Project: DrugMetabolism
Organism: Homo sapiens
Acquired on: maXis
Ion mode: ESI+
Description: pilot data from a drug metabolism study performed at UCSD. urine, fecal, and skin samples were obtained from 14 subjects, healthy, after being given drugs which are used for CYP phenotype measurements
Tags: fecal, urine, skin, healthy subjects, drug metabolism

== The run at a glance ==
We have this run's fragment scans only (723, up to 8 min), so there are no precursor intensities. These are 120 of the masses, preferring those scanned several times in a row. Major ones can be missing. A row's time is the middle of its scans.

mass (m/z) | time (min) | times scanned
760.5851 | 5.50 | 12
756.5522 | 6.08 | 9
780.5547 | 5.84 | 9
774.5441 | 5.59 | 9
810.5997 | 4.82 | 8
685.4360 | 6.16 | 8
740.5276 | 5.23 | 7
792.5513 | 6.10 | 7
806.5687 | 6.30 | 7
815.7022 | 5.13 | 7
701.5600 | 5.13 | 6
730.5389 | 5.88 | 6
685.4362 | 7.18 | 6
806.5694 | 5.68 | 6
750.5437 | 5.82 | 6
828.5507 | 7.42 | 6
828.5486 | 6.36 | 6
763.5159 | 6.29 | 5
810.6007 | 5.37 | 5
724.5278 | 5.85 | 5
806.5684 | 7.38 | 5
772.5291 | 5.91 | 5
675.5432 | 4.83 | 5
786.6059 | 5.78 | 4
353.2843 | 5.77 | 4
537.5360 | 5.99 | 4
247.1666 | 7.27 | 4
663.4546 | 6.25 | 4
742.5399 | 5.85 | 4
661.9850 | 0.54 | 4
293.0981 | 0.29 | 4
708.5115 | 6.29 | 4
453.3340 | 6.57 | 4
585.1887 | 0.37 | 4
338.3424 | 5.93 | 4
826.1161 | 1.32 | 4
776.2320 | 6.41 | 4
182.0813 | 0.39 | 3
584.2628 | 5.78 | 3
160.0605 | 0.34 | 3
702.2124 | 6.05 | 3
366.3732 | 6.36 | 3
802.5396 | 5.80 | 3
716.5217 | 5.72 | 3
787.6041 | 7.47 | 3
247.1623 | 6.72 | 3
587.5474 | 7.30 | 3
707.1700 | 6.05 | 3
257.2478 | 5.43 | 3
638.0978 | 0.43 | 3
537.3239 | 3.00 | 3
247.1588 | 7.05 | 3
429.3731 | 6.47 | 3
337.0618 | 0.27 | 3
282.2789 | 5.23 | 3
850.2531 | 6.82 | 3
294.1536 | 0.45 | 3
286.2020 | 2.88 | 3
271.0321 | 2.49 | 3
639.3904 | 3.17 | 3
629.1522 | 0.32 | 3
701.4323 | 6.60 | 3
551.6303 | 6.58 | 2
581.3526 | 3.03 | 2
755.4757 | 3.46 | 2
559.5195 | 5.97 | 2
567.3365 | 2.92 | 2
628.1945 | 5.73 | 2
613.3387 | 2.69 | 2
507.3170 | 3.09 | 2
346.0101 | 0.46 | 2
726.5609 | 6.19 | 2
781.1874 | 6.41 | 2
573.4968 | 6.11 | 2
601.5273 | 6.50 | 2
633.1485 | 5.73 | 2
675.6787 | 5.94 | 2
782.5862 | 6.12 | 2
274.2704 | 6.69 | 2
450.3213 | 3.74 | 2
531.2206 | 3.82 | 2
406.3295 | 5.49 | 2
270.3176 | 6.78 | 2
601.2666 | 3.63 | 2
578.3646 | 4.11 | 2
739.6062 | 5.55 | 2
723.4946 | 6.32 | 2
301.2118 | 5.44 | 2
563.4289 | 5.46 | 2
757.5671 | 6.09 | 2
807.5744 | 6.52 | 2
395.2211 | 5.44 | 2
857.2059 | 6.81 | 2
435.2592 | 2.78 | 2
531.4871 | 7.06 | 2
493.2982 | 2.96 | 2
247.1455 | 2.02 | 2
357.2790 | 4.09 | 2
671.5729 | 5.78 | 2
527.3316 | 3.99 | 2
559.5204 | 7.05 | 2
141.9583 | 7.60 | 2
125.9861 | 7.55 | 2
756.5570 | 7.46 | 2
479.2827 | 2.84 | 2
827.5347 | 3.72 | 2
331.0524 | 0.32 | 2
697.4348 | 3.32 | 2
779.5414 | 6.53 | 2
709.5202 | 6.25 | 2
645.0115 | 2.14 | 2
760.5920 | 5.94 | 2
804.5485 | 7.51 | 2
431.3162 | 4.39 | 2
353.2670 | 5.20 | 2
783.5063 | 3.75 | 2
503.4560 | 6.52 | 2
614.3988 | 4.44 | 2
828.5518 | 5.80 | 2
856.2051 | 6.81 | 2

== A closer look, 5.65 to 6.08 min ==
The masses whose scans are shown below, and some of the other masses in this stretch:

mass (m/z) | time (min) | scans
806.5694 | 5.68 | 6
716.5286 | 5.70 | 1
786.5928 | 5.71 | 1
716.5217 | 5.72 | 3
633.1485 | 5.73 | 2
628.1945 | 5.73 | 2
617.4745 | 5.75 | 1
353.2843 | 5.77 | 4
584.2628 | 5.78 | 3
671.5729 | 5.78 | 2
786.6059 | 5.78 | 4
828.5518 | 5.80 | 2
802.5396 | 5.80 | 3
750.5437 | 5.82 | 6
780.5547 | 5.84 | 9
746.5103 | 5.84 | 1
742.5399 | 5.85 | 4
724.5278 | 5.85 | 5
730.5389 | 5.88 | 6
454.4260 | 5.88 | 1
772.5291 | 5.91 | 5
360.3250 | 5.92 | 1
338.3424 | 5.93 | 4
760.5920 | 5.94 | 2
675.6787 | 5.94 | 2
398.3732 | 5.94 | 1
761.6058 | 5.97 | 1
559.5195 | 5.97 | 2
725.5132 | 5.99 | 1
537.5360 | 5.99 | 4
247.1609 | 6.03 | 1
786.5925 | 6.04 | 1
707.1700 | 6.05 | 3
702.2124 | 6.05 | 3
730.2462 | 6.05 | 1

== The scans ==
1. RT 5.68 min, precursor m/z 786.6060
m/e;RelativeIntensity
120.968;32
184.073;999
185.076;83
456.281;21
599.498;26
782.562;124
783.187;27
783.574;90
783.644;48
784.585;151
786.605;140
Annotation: Ion formula C44H85NO8P+; adduct and structure open. Estimated probability 1.00. Likely class: Glycerophospholipids.

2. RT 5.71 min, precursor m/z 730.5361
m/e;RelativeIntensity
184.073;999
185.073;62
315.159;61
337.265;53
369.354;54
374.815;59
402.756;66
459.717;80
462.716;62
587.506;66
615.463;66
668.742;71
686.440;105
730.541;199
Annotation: Lipid: PC 32:2 (C40H76NO8P, [M+H]+). Only the total of carbons and double bonds is known.
Assigned peaks: 184.073 = C5H15NO4P+ | 587.506 = C38H67O4+ | 730.541 = C40H77NO8P+ (precursor)

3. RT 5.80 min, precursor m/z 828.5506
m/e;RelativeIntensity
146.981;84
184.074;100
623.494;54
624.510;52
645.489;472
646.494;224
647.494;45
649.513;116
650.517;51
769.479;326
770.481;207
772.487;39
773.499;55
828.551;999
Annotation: Ion formula C46H80NNaO8P+; adduct and structure open. Estimated probability 0.98. Likely class: Glycerophospholipids.
Assigned peaks: 146.981 = C2H5NaO4P+ | 769.479 = C43H71NaO8P+ loss of C3H9N | 773.499 = C43H75NaO8P+ loss of C3H5N | 828.551 = C46H80NNaO8P+ (precursor)

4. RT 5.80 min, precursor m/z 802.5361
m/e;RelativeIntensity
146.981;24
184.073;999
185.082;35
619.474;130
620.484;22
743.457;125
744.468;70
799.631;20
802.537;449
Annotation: Ion formula C44H78NNaO8P+; adduct and structure open. Estimated probability 0.94.
Assigned peaks: 743.457 = C41H69NaO8P+ loss of C3H9N | 802.537 = C44H78NNaO8P+ (precursor)

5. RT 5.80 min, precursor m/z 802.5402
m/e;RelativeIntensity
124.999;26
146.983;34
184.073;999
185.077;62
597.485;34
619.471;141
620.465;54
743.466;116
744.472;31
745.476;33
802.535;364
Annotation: Ion formula C44H78NNaO8P+; adduct and structure open. Estimated probability 0.94. Likely class: Glycerophospholipids.
Assigned peaks: 743.466 = C41H69NaO8P+ loss of C3H9N | 802.535 = C44H78NNaO8P+ (precursor)

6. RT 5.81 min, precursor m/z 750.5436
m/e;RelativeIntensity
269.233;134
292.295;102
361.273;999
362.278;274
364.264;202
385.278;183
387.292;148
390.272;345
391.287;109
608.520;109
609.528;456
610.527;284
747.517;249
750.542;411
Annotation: Ion formula C43H77NO7P+; adduct and structure open. Estimated probability 0.99. Likely class: Glycerophospholipids.
Assigned peaks: 361.273 = C23H37O3+ | 390.272 = C20H41NO4P+ | 610.527 = C37H73NO3P+ | 750.542 = C43H77NO7P+ (precursor)

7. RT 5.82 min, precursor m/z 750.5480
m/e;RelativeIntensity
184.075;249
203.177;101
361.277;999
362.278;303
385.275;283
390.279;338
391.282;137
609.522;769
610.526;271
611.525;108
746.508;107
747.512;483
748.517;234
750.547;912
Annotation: Ion formula C43H77NO7P+; adduct and structure open. Estimated probability 0.99. Likely class: Glycerophospholipids.
Assigned peaks: 184.075 = C12H10NO+ | 203.177 = C15H23+ | 609.522 = C41H69O3+ | 750.547 = C43H77NO7P+ (precursor)

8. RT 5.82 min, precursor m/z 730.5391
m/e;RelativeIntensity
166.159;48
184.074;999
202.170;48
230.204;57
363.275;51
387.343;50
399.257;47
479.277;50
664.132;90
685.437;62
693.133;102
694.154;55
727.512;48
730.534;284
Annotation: [M+H]+ of PC 32:2, C40H76NO8P (rule-based lipid annotation).
Assigned peaks: 166.159 = C11H20N+ | 387.343 = C23H47O4+ | 479.277 = C23H44O8P+ | 730.534 = C40H77NO8P+ (precursor)

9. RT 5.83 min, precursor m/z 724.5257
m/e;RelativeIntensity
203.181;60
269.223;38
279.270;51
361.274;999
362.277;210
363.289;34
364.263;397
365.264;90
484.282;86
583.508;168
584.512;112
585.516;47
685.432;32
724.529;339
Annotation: Ion C41H75NO7P+, likely [M+H]+ of C41H74NO7P; structure open. Estimated probability 0.96.
Assigned peaks: 279.270 = C19H35O+ | 361.274 = C23H37O3+ | 484.282 = C25H43NO6P+ | 583.508 = C39H67O3+ | 584.512 = C35H71NO3P+ | 724.529 = C41H75NO7P+ (precursor)

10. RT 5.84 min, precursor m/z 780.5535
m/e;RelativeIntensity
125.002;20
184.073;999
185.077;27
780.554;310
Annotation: [M+H]+ of PC 36:5, C44H78NO8P (rule-based lipid annotation).

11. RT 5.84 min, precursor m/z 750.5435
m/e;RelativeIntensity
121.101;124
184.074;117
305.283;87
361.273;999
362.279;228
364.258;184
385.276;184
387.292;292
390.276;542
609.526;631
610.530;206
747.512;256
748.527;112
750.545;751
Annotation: Ion formula C43H77NO7P+; adduct and structure open. Estimated probability 0.99. Likely class: Glycerophospholipids.
Assigned peaks: 121.101 = C9H13+ | 305.283 = C21H37O+ | 361.273 = C23H37O3+ | 609.526 = C41H69O3+ | 750.545 = C43H77NO7P+ (precursor)

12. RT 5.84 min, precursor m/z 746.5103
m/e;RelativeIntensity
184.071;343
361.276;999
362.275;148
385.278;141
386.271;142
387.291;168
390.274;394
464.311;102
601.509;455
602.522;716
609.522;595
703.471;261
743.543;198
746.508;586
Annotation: Appears at about the same time as scan 9, and together they fit one molecule, C41H74NO7P, as [M+H]+ there and [M+Na]+ here. Lipid PE O-36:5 (C41H74NO7P, [M+Na]+); chains and positions are not fixed. Another ion of the same compound would help confirm this. Estimated probability 0.90.
Assigned peaks: 609.522 = C39H70NaO3+ | 703.471 = C39H69NaO7P+ loss of C2H5N | 746.508 = C41H74NNaO7P+ (precursor)

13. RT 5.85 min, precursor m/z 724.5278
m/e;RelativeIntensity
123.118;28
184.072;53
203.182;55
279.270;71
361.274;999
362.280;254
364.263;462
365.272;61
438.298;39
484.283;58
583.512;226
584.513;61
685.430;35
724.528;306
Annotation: Appears at about the same time as scan 12, and together they fit one molecule, C41H74NO7P, as [M+Na]+ there and [M+H]+ here. That would make the ion C41H75NO7P+.
Assigned peaks: 184.072 = C5H15NO4P+ | 361.274 = C23H37O3+ | 484.283 = C25H43NO6P+ | 583.512 = C39H67O3+ | 724.528 = C41H75NO7P+ (precursor)

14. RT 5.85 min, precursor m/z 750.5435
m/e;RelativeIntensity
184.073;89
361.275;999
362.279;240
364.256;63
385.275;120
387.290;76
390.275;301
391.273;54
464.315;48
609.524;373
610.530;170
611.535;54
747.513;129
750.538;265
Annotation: Ion formula C43H77NO7P+; adduct and structure open. Estimated probability 0.99.
Assigned peaks: 184.073 = C5H15NO4P+ | 387.290 = C25H39O3+ | 464.315 = C23H47NO6P+ | 609.524 = C41H69O3+ | 750.538 = C43H77NO7P+ (precursor)

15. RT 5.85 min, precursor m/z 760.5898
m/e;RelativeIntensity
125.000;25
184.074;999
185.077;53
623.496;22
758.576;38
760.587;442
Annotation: Ion C42H83NO8P+, likely [M+H]+ of C42H82NO8P; structure open. Estimated probability 0.96. Likely class: Glycerophospholipids.

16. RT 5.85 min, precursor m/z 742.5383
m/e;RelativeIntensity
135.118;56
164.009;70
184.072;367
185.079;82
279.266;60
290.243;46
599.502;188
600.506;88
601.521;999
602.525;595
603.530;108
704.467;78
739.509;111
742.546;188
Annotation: Ion formula C41H77NO8P+; adduct and structure open. Estimated probability 0.98. Likely class: Glycerophospholipids.
Assigned peaks: 164.009 = C4H7NO4P+ | 184.072 = C5H15NO4P+ | 185.079 = C9H13O4+ | 279.266 = C19H35O+ | 599.502 = C39H67O4+ | 601.521 = C39H69O4+ | 602.525 = C35H73NO4P+

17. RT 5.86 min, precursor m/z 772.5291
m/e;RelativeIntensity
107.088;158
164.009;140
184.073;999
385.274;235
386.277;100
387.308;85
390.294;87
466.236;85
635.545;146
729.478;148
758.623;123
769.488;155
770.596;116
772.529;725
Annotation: Ion formula C43H76NNaO7P+; adduct and structure open. Another ion of the same compound would help confirm this. Estimated probability 0.97.
Assigned peaks: 385.274 = C25H37O3+ | 466.236 = C24H37NO6P+ | 729.478 = C41H71NaO7P+ loss of C2H5N | 772.529 = C43H76NNaO7P+ (precursor)

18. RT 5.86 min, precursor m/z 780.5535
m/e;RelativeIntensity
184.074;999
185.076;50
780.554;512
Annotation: Ion C44H79NO8P+, likely [M+H]+ of C44H78NO8P; structure open. Estimated probability 1.00. Likely class: Glycerophospholipids.

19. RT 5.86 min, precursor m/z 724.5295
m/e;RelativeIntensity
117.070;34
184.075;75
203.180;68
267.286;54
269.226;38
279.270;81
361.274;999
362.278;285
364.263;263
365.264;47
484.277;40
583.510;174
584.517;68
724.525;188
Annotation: Appears at about the same time as scan 12, and together they fit one molecule, C41H74NO7P, as [M+Na]+ there and [M+H]+ here. That would make the ion C41H75NO7P+.
Assigned peaks: 184.075 = C12H10NO+ | 203.180 = C15H23+ | 279.270 = C19H35O+ | 361.274 = C23H37O3+ | 484.277 = C25H43NO6P+ | 583.510 = C39H67O3+ | 724.525 = C41H75NO7P+ (precursor)

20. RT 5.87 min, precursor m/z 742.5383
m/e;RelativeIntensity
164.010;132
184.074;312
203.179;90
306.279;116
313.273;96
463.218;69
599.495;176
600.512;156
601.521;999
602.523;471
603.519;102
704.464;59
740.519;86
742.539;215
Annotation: Ion formula C41H77NO8P+; adduct and structure open. Estimated probability 0.99. Likely class: Glycerophospholipids.
Assigned peaks: 164.010 = C4H7NO4P+ | 203.179 = C15H23+ | 306.279 = C20H36NO+ | 313.273 = C19H37O3+ | 601.521 = C39H69O4+ | 742.539 = C41H77NO8P+ (precursor)

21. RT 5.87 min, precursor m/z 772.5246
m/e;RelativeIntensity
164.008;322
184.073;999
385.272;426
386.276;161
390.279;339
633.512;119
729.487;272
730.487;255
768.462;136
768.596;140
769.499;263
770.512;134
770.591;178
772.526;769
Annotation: Ion formula C43H76NNaO7P+; adduct and structure open. Estimated probability 0.97. Likely class: Glycerophospholipids. Another ion of the same compound would help confirm this.
Assigned peaks: 164.008 = C2H8NNaO4P+ | 729.487 = C41H71NaO7P+ loss of C2H5N | 772.526 = C43H76NNaO7P+ (precursor)

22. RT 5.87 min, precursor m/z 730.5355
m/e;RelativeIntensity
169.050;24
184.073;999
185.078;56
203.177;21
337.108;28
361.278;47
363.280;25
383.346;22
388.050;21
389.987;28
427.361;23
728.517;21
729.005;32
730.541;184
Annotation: Fragments are those of a phosphatidylcholine. Mass fits PC 32:2, C40H76NO8P, as [M+H]+.

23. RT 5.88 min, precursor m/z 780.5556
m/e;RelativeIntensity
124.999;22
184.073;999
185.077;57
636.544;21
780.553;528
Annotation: phosphatidylcholine; PC 36:5; C44H78NO8P; [M+H]+. Sum composition; the individual chains are not resolved.

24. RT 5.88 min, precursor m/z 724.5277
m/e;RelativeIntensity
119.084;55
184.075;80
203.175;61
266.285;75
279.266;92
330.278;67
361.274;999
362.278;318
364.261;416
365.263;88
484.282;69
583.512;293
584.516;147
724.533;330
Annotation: Comes out with scan 12, and the two masses fit one molecule, C41H74NO7P, as [M+Na]+ there and [M+H]+ here. So this ion is probably C41H75NO7P+.
Assigned peaks: 119.084 = C9H11+ | 184.075 = C12H10NO+ | 266.285 = C18H36N+ | 279.266 = C19H35O+ | 330.278 = C22H36NO+ | 361.274 = C23H37O3+ | 484.282 = C25H43NO6P+ | 724.533 = C41H75NO7P+ (precursor)

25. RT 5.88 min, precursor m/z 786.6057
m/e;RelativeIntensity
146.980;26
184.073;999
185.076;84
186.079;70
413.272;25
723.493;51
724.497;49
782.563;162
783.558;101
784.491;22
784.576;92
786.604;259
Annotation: Ion formula C44H85NO8P+; adduct and structure open. Estimated probability 1.00. Likely class: Glycerophospholipids.

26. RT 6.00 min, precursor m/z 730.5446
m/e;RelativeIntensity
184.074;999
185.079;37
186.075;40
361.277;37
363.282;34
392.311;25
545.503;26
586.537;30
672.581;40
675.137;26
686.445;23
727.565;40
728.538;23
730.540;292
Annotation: Ion C40H77NO8P+, likely [M+H]+ of C40H76NO8P; structure open. This scan alone may not settle the call. Estimated probability 0.80.
Assigned peaks: 186.075 = C8H12NO4+

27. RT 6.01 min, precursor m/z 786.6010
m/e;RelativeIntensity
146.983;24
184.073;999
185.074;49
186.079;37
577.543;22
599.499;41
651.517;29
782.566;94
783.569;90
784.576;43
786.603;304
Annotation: Ion formula C44H85NO8P+; adduct and structure open. Estimated probability 1.00.

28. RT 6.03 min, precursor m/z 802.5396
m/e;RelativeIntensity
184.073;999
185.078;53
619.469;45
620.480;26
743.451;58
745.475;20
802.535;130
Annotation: Comes out with scan 10, and together they fit one molecule, C44H78NO8P, as [M+H]+ there and [M+Na]+ here. That would make the ion C44H78NNaO8P+.

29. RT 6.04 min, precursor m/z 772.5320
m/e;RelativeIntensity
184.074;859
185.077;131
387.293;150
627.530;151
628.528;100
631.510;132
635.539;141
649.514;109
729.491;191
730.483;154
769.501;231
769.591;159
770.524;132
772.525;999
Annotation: Tentative composition C43H76NNaO7P+. Another ion of the same compound would help confirm this. Estimated probability 0.76.
Assigned peaks: 635.539 = C41H72NaO3+ | 730.483 = C40H70NNaO7P+ loss of C3H6 | 772.525 = C43H76NNaO7P+ (precursor)

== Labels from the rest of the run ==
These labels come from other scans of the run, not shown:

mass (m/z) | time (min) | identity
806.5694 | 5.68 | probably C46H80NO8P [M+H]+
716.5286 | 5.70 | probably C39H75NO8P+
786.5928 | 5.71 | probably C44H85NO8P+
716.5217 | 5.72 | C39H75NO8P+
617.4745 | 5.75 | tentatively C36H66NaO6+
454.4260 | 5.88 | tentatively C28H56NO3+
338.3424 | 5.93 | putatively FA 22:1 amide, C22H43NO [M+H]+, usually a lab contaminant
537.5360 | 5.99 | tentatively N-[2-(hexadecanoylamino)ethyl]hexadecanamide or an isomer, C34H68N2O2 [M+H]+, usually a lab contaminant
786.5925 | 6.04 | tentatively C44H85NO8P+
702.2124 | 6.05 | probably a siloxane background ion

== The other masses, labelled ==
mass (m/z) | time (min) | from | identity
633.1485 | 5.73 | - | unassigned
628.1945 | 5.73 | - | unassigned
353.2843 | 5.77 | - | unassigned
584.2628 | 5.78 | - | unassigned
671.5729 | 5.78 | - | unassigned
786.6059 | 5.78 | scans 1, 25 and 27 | C44H85NO8P+
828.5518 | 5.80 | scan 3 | C46H80NNaO8P+
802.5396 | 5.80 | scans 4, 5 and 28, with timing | probably [M+Na]+ of the molecule that gives 780.5547 (PC 36:5)
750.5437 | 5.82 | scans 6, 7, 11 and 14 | C43H77NO7P+
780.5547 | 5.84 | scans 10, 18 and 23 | PC 36:5, C44H78NO8P [M+H]+
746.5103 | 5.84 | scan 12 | likely PE O-36:5, C41H74NO7P [M+Na]+
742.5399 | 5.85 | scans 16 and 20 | C41H77NO8P+
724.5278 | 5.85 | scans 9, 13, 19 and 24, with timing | probably [M+H]+ of the molecule that gives 746.5103 (likely PE O-36:5)
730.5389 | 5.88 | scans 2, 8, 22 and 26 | PC 32:2, C40H76NO8P [M+H]+
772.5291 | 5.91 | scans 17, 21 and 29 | probably C43H76NNaO7P+
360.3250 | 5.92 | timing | probably [M+Na]+ of the molecule that gives 338.3424 (putatively FA 22:1 amide), usually a lab contaminant
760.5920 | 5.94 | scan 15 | probably C42H82NO8P [M+H]+
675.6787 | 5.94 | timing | probably [2M+H]+ of the molecule that gives 338.3424 (putatively FA 22:1 amide), usually a lab contaminant
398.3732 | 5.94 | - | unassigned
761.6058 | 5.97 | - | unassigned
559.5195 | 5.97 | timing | probably [M+Na]+ of the molecule that gives 537.5360 (tentatively N-[2-(hexadecanoylamino)ethyl]hexadecanamide or an isomer), usually a lab contaminant
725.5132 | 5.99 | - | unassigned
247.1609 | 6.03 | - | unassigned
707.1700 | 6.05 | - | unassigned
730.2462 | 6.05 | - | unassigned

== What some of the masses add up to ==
- At 5.84 min, 2 masses probably come from one molecule, PC 36:5 (C44H78NO8P): 780.5547 [M+H]+ and 802.5396 [M+Na]+.
- At 5.84 min, 2 masses probably come from one molecule, likely PE O-36:5 (C41H74NO7P): 746.5103 [M+Na]+ and 724.5278 [M+H]+.
- At 5.93 min, 3 masses probably come from one molecule, putatively FA 22:1 amide (C22H43NO), usually a lab contaminant: 338.3424 [M+H]+, 360.3250 [M+Na]+ and 675.6787 [2M+H]+.
- At 5.99 min, 2 masses probably come from one molecule, tentatively N-[2-(hexadecanoylamino)ethyl]hexadecanamide or an isomer (C34H68N2O2), usually a lab contaminant: 537.5360 [M+H]+ and 559.5195 [M+Na]+.